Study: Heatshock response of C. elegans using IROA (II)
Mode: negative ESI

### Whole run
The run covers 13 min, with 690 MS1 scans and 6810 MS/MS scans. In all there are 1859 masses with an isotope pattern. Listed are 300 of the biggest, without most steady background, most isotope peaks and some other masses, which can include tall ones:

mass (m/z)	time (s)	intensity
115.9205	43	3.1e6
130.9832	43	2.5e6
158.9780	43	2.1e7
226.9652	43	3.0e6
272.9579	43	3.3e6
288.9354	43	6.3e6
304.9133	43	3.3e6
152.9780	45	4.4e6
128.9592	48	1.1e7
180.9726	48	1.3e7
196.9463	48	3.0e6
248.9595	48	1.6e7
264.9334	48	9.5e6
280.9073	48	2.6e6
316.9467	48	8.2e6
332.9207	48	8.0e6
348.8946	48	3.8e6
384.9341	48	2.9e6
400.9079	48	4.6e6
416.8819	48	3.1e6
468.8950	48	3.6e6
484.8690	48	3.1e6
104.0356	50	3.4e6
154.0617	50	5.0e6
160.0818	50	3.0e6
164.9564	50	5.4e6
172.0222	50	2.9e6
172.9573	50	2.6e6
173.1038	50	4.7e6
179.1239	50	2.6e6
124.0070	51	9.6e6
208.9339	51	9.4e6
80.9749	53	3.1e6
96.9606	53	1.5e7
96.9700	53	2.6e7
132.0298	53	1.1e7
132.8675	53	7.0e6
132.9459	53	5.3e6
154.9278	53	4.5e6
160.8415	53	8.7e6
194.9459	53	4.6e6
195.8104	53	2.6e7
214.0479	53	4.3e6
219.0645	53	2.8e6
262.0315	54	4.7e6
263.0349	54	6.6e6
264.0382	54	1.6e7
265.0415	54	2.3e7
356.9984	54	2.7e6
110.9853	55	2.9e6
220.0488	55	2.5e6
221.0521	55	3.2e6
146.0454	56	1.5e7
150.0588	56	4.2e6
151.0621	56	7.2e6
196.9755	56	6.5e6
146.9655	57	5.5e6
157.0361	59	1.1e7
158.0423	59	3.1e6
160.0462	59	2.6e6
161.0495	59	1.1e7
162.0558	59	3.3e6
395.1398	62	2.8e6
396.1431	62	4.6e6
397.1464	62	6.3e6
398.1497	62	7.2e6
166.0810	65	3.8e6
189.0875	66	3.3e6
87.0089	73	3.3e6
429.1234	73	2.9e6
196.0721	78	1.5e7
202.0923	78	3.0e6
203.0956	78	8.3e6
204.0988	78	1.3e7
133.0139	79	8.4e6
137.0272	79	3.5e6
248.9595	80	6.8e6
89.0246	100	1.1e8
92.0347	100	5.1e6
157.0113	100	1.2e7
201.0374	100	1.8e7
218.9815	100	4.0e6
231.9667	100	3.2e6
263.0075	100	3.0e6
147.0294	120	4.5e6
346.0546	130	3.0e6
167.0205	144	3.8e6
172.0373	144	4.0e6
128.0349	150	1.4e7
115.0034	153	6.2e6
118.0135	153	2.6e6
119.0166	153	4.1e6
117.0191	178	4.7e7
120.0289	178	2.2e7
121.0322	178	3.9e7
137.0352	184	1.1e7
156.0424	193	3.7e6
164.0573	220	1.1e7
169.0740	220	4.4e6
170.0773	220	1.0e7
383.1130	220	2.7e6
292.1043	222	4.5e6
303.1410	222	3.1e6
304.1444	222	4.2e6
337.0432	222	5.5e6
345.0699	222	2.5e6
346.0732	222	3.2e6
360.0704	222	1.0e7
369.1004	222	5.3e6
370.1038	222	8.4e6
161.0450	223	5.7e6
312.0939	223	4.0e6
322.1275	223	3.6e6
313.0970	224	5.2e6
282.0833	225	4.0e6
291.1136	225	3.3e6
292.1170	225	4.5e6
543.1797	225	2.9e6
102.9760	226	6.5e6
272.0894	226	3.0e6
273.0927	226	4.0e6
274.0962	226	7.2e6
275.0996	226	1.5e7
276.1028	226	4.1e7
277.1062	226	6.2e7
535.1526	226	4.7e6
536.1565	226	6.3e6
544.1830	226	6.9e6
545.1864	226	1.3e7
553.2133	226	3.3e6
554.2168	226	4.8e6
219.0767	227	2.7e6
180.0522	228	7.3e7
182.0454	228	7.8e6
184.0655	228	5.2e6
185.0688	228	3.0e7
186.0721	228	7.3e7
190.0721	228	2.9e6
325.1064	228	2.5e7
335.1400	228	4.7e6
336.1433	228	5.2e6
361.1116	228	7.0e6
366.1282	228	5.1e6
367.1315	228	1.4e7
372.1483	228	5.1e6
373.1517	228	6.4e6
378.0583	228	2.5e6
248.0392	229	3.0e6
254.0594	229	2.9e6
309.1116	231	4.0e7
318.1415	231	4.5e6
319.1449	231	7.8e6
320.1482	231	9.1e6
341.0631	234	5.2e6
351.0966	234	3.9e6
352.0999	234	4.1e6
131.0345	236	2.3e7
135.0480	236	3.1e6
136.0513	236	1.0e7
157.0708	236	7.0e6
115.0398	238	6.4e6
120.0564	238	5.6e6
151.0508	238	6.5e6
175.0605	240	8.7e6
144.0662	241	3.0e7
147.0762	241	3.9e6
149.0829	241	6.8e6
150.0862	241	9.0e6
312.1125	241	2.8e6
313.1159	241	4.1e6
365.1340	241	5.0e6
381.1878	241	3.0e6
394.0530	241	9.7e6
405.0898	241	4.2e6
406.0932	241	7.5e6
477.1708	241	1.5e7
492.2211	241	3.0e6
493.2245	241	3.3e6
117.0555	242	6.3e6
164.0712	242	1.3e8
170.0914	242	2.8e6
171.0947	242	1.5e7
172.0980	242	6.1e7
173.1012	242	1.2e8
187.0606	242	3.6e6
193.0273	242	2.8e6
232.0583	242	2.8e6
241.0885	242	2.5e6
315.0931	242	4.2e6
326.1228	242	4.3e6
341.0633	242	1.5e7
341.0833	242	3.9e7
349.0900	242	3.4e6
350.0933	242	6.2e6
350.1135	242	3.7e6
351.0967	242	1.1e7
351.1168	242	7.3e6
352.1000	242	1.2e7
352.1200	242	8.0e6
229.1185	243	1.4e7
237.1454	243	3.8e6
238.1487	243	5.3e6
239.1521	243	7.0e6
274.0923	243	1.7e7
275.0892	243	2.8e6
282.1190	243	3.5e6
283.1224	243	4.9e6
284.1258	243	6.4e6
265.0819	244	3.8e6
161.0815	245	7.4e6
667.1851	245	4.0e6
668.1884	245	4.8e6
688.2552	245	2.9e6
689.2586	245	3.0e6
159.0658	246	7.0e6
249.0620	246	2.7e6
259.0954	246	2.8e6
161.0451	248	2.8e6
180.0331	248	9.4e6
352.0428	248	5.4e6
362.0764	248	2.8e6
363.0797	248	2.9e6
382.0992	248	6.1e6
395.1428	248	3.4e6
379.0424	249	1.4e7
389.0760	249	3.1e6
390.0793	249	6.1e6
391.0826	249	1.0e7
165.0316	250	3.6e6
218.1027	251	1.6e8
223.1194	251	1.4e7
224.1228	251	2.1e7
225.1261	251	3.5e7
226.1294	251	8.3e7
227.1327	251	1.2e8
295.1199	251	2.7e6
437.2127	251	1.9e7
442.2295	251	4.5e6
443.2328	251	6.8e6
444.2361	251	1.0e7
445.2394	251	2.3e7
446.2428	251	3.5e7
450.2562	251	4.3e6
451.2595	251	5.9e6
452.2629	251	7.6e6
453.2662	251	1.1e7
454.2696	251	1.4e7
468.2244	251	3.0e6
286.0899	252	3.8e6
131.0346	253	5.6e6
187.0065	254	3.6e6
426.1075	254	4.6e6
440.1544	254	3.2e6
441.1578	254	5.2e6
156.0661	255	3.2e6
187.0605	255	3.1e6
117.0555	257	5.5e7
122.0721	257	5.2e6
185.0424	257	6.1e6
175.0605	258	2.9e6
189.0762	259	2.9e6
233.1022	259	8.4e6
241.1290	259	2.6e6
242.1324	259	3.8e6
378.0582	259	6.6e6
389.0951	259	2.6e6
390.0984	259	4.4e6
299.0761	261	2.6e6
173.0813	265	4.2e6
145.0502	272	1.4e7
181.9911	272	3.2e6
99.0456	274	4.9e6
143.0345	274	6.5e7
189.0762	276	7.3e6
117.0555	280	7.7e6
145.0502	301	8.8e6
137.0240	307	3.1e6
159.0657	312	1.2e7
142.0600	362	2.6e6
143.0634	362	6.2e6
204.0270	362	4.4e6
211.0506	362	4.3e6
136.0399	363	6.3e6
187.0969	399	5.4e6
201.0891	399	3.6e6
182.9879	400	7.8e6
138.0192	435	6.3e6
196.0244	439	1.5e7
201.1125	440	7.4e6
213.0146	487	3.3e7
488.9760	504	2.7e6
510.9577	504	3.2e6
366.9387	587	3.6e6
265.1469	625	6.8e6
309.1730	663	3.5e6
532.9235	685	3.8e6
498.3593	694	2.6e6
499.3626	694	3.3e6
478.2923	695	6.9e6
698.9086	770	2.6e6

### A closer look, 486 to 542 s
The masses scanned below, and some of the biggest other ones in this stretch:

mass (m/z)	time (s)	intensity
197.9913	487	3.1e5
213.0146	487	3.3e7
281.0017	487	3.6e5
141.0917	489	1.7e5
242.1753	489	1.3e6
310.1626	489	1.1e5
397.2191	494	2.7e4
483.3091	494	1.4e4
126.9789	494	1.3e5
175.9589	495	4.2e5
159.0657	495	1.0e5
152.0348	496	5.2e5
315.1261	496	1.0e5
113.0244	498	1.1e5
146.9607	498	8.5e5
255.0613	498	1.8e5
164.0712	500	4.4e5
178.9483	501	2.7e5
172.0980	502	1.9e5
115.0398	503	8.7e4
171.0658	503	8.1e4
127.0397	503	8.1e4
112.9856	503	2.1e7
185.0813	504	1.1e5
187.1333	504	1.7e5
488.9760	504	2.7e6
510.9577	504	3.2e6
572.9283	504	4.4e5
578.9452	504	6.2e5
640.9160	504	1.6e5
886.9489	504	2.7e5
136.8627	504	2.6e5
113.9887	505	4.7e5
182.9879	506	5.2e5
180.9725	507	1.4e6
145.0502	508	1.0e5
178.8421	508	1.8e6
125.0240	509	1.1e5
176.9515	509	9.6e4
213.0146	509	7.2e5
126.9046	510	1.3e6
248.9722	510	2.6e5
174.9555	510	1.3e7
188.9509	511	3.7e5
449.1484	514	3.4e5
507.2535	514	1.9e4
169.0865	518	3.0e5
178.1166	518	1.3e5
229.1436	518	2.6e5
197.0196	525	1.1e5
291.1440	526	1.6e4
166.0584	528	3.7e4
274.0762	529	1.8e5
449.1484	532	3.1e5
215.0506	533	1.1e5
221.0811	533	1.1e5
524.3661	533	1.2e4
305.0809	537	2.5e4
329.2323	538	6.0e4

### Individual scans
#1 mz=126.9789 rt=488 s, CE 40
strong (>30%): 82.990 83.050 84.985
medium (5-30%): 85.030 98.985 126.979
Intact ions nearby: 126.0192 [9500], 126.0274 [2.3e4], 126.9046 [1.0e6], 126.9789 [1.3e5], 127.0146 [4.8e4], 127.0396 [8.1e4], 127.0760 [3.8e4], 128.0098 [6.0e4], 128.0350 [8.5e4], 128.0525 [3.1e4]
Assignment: Losses from the precursor: CO2 to 82.990. No confident formula. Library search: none. The spectrum may be mixed.

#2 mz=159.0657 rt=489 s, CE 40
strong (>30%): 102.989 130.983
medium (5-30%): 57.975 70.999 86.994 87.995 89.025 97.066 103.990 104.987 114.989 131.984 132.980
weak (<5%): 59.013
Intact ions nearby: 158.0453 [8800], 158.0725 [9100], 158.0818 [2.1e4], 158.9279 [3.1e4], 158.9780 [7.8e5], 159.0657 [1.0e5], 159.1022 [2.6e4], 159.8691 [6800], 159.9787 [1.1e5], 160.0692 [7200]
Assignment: Ion formula probably C7H11O4-. This spectrum alone may not be enough to confirm it. Some main peaks are unassigned, so the spectrum may be mixed. The spectrum may be mixed.

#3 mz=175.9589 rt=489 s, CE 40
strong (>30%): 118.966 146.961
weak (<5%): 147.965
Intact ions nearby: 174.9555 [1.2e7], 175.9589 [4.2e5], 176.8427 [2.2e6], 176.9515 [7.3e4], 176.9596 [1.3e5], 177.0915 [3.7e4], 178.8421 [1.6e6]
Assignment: Likely inorganic or metal-containing ion. Confidence 0.80.

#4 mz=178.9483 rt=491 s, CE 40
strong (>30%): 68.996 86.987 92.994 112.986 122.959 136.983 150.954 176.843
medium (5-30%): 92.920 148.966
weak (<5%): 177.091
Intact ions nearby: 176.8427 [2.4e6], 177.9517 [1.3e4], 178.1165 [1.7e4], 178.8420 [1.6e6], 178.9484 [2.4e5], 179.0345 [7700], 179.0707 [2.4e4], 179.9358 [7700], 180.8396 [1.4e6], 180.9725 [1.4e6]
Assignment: Likely inorganic or metal-containing ion. Confidence 0.80. The spectrum may be mixed.

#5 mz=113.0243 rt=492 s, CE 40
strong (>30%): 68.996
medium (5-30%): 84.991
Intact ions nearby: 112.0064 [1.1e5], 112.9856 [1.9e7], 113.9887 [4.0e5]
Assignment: Ion formula probably C5H5O3-. Some main peaks are unassigned, so the spectrum may be mixed. The spectrum may be mixed.

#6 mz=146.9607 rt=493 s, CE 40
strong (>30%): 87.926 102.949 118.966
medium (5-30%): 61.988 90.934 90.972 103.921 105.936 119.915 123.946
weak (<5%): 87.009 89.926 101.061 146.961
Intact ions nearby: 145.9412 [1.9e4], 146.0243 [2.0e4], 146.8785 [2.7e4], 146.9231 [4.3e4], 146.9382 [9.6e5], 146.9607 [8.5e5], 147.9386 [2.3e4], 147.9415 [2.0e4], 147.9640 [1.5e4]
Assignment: Likely inorganic or metal-containing ion. Confidence 0.80. The spectrum may be mixed.

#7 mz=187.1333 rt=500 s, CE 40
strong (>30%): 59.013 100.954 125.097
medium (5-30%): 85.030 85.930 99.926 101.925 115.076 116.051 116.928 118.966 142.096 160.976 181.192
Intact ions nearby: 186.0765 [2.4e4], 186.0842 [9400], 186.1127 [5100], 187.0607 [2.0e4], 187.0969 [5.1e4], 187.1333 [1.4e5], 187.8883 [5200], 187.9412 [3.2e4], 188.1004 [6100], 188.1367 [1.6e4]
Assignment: Composition C10H19O3-; not identified further. Confidence 1.00.
Annotated peaks: 125.097 C8H13O- loss of C2H6O2; 115.076 C6H11O2- loss of C4H8O; 85.030 C4H5O2-; 59.013 C2H3O2-

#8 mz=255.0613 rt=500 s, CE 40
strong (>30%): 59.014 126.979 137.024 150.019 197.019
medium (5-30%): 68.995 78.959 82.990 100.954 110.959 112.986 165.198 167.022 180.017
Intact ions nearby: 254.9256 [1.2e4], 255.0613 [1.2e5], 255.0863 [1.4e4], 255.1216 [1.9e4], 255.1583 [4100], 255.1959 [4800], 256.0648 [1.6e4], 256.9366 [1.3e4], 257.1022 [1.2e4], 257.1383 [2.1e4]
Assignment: C10H11N2O6-; most likely C10H12N2O6 as [M-H]-. No structure assigned. Confidence 0.81.
Annotated peaks: 197.019 C7H5N2O5- loss of C3H6O; 180.017 C7H4N2O4-•; 167.022 C7H5NO4-•; 150.019 C7H4NO3-; 137.024 C7H5O3-; 59.014 C2H3O2-
Possible structures for C10H12N2O6 [M-H]- (probability): CC(C)(O)Cc1cc([N+](=O)[O-])c(O)c([N+](=O)[O-])c1 (in silico) (0.10); none of these (0.90)

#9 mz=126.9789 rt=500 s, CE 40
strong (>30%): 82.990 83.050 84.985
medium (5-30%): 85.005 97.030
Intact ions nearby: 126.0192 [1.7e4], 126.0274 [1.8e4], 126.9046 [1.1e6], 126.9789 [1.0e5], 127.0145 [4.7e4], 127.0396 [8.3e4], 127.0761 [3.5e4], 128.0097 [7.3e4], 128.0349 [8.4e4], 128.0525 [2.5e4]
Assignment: Losses from the precursor: CO2 to 82.990. No confident formula. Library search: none. The spectrum may be mixed.

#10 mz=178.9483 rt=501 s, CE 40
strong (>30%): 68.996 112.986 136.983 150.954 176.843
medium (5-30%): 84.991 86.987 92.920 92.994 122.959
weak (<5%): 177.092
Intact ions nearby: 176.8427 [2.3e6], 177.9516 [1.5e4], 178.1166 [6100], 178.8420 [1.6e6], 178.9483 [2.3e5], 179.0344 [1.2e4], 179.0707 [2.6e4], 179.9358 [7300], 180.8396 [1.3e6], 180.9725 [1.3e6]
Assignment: Likely inorganic or metal-containing ion. Confidence 0.80. The spectrum may be mixed.

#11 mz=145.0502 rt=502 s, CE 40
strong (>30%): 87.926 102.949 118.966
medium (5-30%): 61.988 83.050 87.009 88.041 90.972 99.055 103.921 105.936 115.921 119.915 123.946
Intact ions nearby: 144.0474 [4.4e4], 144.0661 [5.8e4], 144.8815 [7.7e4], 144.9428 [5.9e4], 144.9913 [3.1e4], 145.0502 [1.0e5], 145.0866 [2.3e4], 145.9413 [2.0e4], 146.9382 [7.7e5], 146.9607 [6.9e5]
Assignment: Composition C6H9O4-; not identified further. Some main peaks are unassigned, so the spectrum may be mixed. The spectrum may be mixed.

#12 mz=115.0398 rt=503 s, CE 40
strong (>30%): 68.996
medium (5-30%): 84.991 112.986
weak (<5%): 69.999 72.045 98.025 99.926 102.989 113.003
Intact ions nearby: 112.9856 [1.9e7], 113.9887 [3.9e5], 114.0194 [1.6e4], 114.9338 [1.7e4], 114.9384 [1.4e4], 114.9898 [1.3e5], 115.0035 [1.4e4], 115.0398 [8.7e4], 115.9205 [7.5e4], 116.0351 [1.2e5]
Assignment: Ion formula probably C5H7O3-. Some main peaks are unassigned, so the spectrum may be mixed. The spectrum may be mixed.

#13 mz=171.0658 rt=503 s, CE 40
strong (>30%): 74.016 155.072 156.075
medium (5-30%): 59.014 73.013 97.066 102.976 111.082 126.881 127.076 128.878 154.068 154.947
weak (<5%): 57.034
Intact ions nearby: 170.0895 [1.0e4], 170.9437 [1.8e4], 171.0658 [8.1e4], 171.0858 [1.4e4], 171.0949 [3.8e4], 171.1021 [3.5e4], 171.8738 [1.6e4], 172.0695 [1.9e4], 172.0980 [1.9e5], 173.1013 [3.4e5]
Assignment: Ion formula probably C8H11O4-. The spectrum may be mixed.

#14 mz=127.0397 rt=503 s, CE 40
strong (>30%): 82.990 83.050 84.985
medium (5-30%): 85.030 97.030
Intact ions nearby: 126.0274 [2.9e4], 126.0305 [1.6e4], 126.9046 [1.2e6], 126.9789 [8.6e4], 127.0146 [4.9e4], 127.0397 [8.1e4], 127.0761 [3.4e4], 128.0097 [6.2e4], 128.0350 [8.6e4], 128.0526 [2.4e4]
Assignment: Ion formula probably C6H7O3-. The spectrum may be mixed.

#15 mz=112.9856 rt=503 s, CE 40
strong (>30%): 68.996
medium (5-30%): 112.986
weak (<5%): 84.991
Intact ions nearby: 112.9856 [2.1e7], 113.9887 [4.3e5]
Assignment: Composition C2F3O2-; not identified further. Confidence 0.97. Class: Carboxylic acids and derivatives. May be an in-source fragment.
Annotated peaks: 112.986 C2F3O2- precursor; 84.991 CF3O- loss of CO; 68.996 CF3- loss of CO2

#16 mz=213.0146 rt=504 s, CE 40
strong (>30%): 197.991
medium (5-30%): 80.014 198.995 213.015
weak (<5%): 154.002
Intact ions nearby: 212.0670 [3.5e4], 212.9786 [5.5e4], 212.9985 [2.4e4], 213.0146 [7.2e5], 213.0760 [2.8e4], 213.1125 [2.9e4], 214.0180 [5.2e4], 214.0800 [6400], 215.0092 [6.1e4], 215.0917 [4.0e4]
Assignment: C7H5N2O6-; most likely C7H6N2O6 as [M-H]-. No structure assigned. Confidence 0.94.
Annotated peaks: 213.015 C7H5N2O6- precursor; 80.014 C4H2NO-
Possible structures for C7H6N2O6 [M-H]- (probability): 2-Methoxy-4,6-dinitrophenol, COc1cc([N+](=O)[O-])cc([N+](=O)[O-])c1O (0.10); 3,5-dinitroguaiacol, COc1c(O)cc([N+](=O)[O-])cc1[N+](=O)[O-] (0.06); 2-methoxy-3,4-dinitrophenol, COc1c(O)ccc([N+](=O)[O-])c1[N+](=O)[O-] (0.04); none of these (0.80)

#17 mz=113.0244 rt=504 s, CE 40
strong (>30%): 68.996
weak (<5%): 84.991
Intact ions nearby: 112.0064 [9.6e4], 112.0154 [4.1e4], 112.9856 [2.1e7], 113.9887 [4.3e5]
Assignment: Ion formula probably C5H5O3-. Some main peaks are unassigned, so the spectrum may be mixed. The spectrum may be mixed.

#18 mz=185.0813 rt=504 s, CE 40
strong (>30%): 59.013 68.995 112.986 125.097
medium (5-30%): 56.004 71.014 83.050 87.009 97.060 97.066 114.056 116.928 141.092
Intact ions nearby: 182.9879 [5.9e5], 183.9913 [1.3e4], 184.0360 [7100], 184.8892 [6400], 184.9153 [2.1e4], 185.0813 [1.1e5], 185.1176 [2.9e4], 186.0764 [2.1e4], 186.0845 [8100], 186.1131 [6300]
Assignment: No confident formula. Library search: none.

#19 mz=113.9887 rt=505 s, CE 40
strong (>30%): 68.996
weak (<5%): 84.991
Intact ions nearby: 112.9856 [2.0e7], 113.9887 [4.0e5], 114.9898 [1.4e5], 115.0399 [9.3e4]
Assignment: [M-H]- of C2HF3O2, probably Trifluoroacetic acid, O=C(O)C(F)(F)F. Confidence 0.76. Class: Carboxylic acids and derivatives. What was isolated is the M+1 isotope of that ion.

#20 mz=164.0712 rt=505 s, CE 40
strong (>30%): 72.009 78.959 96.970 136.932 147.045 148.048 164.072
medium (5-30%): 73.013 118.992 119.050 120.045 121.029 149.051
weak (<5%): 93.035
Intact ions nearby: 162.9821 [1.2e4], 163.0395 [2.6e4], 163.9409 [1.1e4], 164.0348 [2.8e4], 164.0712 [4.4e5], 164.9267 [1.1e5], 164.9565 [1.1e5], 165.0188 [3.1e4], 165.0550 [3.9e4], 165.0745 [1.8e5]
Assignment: Losses from the precursor: NH3 to 147.045, CH3NO to 119.050. No confident formula. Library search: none.

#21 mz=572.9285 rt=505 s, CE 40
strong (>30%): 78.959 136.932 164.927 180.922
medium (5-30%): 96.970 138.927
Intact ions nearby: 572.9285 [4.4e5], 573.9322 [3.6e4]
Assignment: Likely inorganic or metal-containing ion. Confidence 0.80.

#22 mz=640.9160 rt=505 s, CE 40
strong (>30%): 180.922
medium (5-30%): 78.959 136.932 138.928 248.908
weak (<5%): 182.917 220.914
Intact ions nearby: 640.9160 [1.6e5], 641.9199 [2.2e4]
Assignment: Likely inorganic or metal-containing ion. Confidence 0.65.

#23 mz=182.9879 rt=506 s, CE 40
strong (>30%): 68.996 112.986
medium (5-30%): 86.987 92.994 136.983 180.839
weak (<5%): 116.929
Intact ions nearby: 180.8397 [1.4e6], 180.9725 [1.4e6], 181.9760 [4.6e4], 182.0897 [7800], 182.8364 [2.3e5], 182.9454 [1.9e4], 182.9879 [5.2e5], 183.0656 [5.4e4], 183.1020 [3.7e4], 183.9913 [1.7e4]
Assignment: Composition C3HF6O2-; not identified further. Confidence 0.99.
Annotated peaks: 112.986 C2F3O2- loss of CHF3; 68.996 CF3-

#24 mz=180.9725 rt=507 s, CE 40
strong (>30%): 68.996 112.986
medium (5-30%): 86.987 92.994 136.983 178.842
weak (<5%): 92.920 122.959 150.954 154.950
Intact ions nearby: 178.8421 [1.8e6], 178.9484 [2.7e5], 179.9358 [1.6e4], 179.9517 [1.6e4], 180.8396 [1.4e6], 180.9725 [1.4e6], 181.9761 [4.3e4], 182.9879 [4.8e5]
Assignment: [M-H+HCOONa]- of C2HF3O2, probably Trifluoroacetic acid, O=C(O)C(F)(F)F. Confidence 0.75. Class: Carboxylic acids and derivatives. Another ion of the same compound would help confirm this. The spectrum may be mixed.
Annotated peaks: 136.983 C2HF3NaO2- loss of CO2; 112.986 C2F3O2- loss of CHNaO2; 86.987 CHFNaO2- loss of C2F2O2; 68.996 CF3-

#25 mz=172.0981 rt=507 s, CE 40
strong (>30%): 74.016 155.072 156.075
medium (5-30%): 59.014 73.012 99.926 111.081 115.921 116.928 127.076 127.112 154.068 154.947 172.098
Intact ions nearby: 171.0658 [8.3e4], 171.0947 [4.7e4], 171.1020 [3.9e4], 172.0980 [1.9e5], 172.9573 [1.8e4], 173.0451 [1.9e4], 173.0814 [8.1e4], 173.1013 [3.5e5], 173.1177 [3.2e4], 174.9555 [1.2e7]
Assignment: Losses from the precursor: NH3 to 155.072, CH3NO to 127.076. No confident formula. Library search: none.

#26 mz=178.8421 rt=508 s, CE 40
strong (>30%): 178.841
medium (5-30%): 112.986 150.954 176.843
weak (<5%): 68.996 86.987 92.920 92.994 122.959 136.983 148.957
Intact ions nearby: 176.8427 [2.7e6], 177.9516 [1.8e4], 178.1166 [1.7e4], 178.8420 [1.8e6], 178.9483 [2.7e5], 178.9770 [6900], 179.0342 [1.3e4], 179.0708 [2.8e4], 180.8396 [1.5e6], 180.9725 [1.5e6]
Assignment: Likely inorganic or metal-containing ion. Confidence 0.80.

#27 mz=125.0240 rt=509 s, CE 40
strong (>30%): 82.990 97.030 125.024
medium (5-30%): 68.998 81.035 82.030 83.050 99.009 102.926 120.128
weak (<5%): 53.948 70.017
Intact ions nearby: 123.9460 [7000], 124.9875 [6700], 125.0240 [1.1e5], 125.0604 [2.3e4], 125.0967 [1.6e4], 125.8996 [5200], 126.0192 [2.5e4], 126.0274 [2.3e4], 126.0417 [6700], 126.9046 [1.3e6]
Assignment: Losses from the precursor: CO to 97.030, CO2 to 81.035. No confident formula. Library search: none.

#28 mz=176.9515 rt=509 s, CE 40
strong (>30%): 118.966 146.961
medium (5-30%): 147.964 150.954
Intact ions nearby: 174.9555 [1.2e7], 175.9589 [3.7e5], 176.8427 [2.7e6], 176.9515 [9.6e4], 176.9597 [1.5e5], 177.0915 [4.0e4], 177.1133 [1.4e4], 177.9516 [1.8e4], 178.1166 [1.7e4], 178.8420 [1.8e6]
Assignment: Likely inorganic or metal-containing ion. Confidence 0.80. The spectrum may be mixed.

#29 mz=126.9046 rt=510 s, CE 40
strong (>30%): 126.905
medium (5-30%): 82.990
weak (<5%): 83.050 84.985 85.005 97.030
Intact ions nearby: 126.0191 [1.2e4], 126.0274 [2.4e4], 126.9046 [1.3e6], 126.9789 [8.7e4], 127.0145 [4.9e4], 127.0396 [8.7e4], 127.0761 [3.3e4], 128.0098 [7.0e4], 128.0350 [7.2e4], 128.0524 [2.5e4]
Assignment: No confident formula. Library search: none.

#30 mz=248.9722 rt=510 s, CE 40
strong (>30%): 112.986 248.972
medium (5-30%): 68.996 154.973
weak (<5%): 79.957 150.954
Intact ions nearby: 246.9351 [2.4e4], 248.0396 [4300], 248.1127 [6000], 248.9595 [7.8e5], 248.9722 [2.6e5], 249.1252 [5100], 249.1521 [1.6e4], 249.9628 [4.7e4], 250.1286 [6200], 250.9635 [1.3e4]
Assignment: Likely inorganic or metal-containing ion. This scan alone may not settle the call. Confidence 0.78. The spectrum may be mixed.

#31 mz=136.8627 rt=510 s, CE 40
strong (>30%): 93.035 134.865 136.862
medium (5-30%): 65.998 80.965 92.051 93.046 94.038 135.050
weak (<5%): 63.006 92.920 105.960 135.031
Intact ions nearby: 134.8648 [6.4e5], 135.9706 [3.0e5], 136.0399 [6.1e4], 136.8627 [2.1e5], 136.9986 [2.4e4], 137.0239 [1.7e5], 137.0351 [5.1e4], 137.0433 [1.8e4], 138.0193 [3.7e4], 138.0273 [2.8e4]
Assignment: No confident formula. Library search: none. The spectrum may be mixed.

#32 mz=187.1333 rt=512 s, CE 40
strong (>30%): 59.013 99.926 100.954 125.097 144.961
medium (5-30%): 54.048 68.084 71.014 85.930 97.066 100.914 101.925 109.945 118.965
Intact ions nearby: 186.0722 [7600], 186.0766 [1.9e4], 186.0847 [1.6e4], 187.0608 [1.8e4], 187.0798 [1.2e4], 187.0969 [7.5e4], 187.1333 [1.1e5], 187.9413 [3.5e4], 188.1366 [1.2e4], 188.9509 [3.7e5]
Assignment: Composition C10H19O3-; not identified further. Confidence 1.00.
Annotated peaks: 125.097 C8H13O- loss of C2H6O2; 97.066 C6H9O- loss of C4H10O2; 71.014 C3H3O2-; 59.013 C2H3O2-

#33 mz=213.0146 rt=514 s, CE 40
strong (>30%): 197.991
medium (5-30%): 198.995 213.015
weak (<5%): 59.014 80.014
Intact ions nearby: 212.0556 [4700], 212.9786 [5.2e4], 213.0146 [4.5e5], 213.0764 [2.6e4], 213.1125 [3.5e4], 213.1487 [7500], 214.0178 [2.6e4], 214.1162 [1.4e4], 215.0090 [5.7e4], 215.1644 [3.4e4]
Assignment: C7H5N2O6-; most likely C7H6N2O6 as [M-H]-. No structure assigned. Confidence 0.94.
Annotated peaks: 213.015 C7H5N2O6- precursor; 80.014 C4H2NO-
Possible structures for C7H6N2O6 [M-H]- (probability): 2-Methoxy-4,6-dinitrophenol, COc1cc([N+](=O)[O-])cc([N+](=O)[O-])c1O (0.10); 3,5-dinitroguaiacol, COc1c(O)cc([N+](=O)[O-])cc1[N+](=O)[O-] (0.06); 2-methoxy-3,4-dinitrophenol, COc1c(O)ccc([N+](=O)[O-])c1[N+](=O)[O-] (0.04); none of these (0.80)

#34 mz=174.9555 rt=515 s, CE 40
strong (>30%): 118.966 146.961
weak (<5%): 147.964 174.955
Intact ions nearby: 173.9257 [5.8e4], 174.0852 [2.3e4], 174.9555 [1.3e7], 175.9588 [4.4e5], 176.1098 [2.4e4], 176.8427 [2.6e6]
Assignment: Likely calcium adduct ion: CaC3H3O6-. Confidence 0.89.

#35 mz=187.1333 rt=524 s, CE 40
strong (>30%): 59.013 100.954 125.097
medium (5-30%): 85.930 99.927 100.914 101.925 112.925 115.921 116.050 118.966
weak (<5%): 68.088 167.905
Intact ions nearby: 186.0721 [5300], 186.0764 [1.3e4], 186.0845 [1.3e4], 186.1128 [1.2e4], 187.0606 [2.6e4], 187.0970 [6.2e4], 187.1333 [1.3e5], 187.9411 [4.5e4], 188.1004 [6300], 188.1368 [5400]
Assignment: Composition C10H19O3-; not identified further. Confidence 1.00.
Annotated peaks: 125.097 C8H13O- loss of C2H6O2; 59.013 C2H3O2-

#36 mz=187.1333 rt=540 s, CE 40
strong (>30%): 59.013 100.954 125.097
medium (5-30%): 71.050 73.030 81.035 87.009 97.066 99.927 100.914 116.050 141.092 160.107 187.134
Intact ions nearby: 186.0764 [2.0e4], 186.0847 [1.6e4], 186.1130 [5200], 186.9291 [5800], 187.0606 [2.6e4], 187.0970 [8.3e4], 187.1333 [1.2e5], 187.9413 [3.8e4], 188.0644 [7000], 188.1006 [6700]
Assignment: Composition C10H19O3-; not identified further. Confidence 1.00.
Annotated peaks: 187.134 C10H19O3- precursor; 141.092 C8H13O2- loss of C2H6O; 125.097 C8H13O- loss of C2H6O2; 97.066 C6H9O- loss of C4H10O2; 87.009 C3H3O3-; 81.035 C5H5O-; 73.030 C3H5O2-; 71.050 C4H7O-; 59.013 C2H3O2-

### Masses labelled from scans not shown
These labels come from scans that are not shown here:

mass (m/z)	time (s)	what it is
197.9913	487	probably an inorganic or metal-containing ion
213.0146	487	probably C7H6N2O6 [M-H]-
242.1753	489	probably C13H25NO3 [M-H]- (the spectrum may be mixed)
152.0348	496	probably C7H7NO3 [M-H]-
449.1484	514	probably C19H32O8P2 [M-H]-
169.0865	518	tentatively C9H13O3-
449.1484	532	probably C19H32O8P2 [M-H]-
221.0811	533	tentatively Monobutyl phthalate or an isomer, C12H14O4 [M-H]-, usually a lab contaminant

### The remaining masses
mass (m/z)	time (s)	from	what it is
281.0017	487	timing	probably [M-H+HCOONa]- of the molecule that gives 213.0146 (C7H6N2O6)
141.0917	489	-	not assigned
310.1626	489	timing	probably [M-H+HCOONa]- of the molecule that gives 242.1753 (C13H25NO3)
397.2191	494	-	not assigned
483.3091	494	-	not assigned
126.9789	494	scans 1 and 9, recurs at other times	not assigned (perhaps background, or a peak's tail)
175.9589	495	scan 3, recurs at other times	probably an inorganic or metal-containing ion (perhaps background, or a peak's tail)
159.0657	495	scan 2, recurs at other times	tentatively C7H11O4- (the spectrum may be mixed) (perhaps background, or a peak's tail)
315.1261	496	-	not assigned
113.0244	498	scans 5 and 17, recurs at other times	tentatively C5H5O3- (the spectrum may be mixed) (perhaps background, or a peak's tail)
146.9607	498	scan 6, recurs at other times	probably an inorganic or metal-containing ion (perhaps background, or a peak's tail)
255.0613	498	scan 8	probably C10H12N2O6 [M-H]-
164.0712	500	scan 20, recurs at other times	not assigned (perhaps background, or a peak's tail)
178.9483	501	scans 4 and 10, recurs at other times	probably an inorganic or metal-containing ion (perhaps background, or a peak's tail)
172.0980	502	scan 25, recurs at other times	not assigned (perhaps background, or a peak's tail)
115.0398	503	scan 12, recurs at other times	tentatively C5H7O3- (the spectrum may be mixed) (perhaps background, or a peak's tail)
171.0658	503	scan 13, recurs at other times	tentatively C8H11O4- (the spectrum may be mixed) (perhaps background, or a peak's tail)
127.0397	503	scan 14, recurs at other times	tentatively C6H7O3- (the spectrum may be mixed) (perhaps background, or a peak's tail)
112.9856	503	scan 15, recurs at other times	C2F3O2- (perhaps background, or a peak's tail)
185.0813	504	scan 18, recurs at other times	not assigned (perhaps background, or a peak's tail)
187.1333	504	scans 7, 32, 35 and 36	C10H19O3-
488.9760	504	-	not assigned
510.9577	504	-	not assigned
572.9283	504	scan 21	probably an inorganic or metal-containing ion
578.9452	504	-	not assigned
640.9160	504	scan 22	probably an inorganic or metal-containing ion
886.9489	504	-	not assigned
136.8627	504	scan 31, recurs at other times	not assigned (perhaps background, or a peak's tail)
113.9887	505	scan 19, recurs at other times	perhaps an isotope peak of C2F3O2- (perhaps background, or a peak's tail)
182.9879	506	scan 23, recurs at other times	C3HF6O2- (perhaps background, or a peak's tail)
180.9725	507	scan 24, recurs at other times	likely Trifluoroacetic acid, C2HF3O2 [M-H+HCOONa]- (the spectrum may be mixed), usually a lab contaminant (perhaps background, or a peak's tail)
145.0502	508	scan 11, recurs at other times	probably C6H9O4- (the spectrum may be mixed) (perhaps background, or a peak's tail)
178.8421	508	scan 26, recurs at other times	probably an inorganic or metal-containing ion (perhaps background, or a peak's tail)
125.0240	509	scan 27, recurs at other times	not assigned (perhaps background, or a peak's tail)
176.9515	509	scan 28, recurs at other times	probably an inorganic or metal-containing ion (perhaps background, or a peak's tail)
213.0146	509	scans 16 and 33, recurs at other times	probably C7H6N2O6 [M-H]- (perhaps background, or a peak's tail)
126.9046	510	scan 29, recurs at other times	not assigned (perhaps background, or a peak's tail)
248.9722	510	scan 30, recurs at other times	probably an inorganic or metal-containing ion (perhaps background, or a peak's tail)
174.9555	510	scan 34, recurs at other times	probably a calcium adduct ion (perhaps background, or a peak's tail)
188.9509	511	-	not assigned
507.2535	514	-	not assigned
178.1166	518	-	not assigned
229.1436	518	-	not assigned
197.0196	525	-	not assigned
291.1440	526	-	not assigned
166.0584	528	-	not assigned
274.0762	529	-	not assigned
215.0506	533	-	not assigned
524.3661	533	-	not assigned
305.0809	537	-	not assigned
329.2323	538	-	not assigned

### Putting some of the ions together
- At 487 s, 2 masses probably come from one molecule, C7H6N2O6: 213.0146 [M-H]- and 281.0017 [M-H+HCOONa]-.
- At 489 s, 2 masses probably come from one molecule, C13H25NO3: 242.1753 [M-H]- and 310.1626 [M-H+HCOONa]-.